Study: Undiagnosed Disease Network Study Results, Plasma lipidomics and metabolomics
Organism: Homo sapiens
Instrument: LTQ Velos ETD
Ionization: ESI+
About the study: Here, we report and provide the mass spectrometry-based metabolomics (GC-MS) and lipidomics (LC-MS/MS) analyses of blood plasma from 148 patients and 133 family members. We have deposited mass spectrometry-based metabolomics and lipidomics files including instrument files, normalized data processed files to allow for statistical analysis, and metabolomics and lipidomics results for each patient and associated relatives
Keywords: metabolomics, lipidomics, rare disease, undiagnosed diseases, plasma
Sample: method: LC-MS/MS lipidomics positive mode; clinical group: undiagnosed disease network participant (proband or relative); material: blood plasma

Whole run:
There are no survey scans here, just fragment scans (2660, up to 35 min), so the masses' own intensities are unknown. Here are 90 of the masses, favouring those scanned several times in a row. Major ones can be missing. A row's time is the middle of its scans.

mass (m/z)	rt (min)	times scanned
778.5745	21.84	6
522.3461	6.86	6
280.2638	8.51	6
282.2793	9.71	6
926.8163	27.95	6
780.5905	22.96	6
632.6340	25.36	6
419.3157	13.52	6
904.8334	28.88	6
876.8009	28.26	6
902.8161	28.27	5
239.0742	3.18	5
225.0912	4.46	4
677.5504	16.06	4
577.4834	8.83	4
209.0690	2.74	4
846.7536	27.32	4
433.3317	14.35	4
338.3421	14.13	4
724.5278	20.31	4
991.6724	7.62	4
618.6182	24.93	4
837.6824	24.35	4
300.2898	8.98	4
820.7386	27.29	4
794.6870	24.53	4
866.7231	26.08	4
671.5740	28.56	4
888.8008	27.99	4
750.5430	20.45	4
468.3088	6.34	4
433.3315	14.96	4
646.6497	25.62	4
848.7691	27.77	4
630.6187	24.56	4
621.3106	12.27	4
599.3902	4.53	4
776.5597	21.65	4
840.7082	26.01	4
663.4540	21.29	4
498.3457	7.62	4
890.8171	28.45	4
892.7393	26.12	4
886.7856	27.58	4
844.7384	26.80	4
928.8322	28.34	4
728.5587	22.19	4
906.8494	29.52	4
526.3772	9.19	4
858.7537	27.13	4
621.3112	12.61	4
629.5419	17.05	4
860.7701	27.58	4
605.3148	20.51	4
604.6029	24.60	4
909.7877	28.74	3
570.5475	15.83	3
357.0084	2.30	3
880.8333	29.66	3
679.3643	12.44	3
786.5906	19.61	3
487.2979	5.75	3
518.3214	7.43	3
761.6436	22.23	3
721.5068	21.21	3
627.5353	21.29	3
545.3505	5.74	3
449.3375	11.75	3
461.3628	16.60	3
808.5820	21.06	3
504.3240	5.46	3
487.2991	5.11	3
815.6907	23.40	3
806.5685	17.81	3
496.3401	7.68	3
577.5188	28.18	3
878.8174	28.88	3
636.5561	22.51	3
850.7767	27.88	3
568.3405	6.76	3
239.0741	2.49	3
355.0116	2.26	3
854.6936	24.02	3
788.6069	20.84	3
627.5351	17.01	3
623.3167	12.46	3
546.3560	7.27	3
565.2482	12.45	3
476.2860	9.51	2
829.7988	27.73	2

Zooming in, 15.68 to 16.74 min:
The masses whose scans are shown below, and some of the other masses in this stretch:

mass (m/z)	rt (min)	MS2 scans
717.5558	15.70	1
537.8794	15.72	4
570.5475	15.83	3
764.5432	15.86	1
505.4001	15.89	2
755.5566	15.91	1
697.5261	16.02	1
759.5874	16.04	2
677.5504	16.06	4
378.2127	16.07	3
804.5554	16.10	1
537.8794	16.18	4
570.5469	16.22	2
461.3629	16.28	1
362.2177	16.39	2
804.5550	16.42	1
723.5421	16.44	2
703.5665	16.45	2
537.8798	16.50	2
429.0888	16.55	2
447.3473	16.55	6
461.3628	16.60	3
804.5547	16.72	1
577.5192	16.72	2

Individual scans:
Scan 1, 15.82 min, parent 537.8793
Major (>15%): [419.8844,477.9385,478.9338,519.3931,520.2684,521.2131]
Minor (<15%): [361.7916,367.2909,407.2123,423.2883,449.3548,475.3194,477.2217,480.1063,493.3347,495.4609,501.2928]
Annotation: Likely inorganic or metal-containing ion. This scan alone may not settle the call.

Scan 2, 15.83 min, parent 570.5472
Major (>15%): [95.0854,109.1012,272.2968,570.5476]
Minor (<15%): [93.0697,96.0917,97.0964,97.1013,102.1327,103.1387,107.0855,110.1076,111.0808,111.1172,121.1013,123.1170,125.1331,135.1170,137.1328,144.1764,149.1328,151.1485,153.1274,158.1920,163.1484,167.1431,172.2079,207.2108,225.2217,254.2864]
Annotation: Fragments with one fitting formula: 163.1484 C12H19+, 153.1274 C10H17O+, 151.1485 C11H19+, 149.1328 C11H17+, 137.1328 C10H17+, 135.1170 C10H15+, 125.1331 C9H17+, 123.1170 C9H15+, 121.1013 C9H13+, 111.1172 C8H15+, 109.1012 C8H13+, 107.0855 C8H11+, 97.1013 C7H13+, 95.0854 C7H11+, 93.0697 C7H9+.

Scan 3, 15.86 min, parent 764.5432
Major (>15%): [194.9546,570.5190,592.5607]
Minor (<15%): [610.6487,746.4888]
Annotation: Best ion formula, uncertain: C40H79NO10P+. This scan alone may not settle the call.

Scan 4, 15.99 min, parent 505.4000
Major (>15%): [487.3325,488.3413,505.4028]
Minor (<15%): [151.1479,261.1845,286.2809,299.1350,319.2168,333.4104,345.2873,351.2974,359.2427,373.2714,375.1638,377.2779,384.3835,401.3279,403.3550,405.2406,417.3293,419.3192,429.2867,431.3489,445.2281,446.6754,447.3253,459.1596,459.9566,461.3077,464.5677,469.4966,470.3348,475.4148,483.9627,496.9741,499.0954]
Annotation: Best ion formula, uncertain: C30H53N2O4+. This scan alone may not settle the call.

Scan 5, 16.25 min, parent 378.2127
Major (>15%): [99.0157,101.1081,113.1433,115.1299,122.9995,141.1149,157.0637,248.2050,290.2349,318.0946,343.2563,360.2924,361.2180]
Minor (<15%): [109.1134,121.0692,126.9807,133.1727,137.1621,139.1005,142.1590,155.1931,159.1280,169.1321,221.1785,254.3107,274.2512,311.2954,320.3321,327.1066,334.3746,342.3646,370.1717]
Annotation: Best ion formula, uncertain: C17H32NO8+. This scan alone may not settle the call.

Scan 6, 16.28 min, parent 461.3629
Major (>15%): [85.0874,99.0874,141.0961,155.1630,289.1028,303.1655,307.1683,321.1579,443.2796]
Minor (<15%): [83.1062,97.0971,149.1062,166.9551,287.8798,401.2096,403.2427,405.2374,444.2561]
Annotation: Ion formula C29H49O4+; adduct and structure open. This scan alone may not settle the call. Some main peaks are unassigned, so the spectrum may be mixed.

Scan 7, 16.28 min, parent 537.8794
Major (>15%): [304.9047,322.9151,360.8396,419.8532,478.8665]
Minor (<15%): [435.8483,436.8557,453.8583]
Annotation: Likely inorganic or metal-containing ion.

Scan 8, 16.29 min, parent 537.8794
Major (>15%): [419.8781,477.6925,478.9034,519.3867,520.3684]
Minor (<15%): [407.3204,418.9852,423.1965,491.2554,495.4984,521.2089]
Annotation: Likely inorganic or metal-containing ion. This scan alone may not settle the call.

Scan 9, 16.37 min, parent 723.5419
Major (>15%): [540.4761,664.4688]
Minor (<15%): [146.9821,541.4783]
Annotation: Tentatively the lipid SM 34:2;O2 (C39H77N2O6P, [M+Na]+).
Fragment ions: 146.9821 = C2H5NaO4P+ | 664.4688 = C36H68NNaO6P+ (C3H9N lost)

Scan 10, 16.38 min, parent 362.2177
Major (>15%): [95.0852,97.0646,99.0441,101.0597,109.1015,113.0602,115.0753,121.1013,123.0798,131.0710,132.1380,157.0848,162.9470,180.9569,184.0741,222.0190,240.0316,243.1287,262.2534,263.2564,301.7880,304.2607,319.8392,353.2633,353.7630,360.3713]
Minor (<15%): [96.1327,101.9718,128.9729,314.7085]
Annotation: Fragments with one fitting formula: 132.1380 C7H18NO+, 131.0710 C6H11O3+, 121.1013 C9H13+, 115.0753 C6H11O2+, 113.0602 C6H9O2+, 109.1015 C8H13+, 101.0597 C5H9O2+, 99.0441 C5H7O2+, 97.0646 C6H9O+, 95.0852 C7H11+.

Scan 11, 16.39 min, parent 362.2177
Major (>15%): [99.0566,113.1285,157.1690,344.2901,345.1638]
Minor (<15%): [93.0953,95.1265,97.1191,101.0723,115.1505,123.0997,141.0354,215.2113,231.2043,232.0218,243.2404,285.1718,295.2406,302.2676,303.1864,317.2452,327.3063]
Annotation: Ion formula C17H32NO7+; adduct and structure open. This scan alone may not settle the call.

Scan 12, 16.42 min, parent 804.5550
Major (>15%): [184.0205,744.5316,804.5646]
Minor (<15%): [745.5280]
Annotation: Best ion formula, uncertain: C46H79NO8P+. This scan alone may not settle the call.

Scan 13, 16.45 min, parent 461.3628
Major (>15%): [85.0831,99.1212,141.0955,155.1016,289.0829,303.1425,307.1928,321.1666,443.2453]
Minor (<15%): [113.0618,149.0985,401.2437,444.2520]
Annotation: Ion formula C29H49O4+; adduct and structure open. This scan alone may not settle the call. Some main peaks are unassigned, so the spectrum may be mixed.

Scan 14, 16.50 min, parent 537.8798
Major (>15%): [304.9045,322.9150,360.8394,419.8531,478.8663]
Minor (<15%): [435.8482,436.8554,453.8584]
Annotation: Likely inorganic or metal-containing ion.

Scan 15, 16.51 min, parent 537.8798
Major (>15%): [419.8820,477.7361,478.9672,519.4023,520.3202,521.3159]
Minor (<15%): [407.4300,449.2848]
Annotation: Likely inorganic or metal-containing ion. This scan alone may not settle the call.

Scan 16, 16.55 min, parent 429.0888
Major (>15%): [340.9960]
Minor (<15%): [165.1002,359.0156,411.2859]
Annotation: Likely siloxane background ion. This scan alone may not settle the call.

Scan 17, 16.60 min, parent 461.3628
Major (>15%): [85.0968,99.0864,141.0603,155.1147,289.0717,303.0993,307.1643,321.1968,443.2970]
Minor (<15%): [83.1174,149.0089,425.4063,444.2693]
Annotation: Best ion formula, uncertain: C29H49O4+. This scan alone may not settle the call. Some main peaks are unassigned, so the spectrum may be mixed.

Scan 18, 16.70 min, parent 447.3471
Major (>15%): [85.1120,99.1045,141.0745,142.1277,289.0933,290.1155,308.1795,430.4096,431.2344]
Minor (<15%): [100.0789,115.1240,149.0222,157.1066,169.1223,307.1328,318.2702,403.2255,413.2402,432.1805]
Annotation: Best ion formula, uncertain: C28H47O4+. This scan alone may not settle the call. Some main peaks are unassigned, so the spectrum may be mixed.

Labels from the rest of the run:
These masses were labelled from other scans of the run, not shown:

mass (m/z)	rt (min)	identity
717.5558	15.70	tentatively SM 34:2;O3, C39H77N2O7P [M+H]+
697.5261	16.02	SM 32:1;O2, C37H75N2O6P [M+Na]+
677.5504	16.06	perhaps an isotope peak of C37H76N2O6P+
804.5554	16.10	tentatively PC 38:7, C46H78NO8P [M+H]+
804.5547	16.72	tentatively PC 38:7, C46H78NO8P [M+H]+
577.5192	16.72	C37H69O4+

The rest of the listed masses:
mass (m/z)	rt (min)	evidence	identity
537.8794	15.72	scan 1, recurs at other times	probably an inorganic or metal-containing ion (perhaps background, or a peak's tail)
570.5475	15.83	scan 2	unknown
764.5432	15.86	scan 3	tentatively C40H79NO10P+
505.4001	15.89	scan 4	tentatively C30H53N2O4+
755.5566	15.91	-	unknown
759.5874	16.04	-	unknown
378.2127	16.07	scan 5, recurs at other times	tentatively C17H32NO8+ (perhaps background, or a peak's tail)
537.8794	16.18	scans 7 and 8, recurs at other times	probably an inorganic or metal-containing ion (perhaps background, or a peak's tail)
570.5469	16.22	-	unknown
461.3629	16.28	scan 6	probably C29H49O4+ (the spectrum may be mixed)
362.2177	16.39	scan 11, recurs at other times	probably C17H32NO7+ (perhaps background, or a peak's tail)
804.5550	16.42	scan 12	tentatively C46H79NO8P+
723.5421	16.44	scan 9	tentatively SM 34:2;O2, C39H77N2O6P [M+Na]+
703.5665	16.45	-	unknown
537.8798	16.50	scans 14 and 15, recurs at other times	probably an inorganic or metal-containing ion (perhaps background, or a peak's tail)
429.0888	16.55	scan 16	probably a siloxane background ion
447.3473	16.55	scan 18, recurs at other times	tentatively C28H47O4+ (the spectrum may be mixed) (perhaps background, or a peak's tail)
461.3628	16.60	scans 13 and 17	probably C29H49O4+ (the spectrum may be mixed)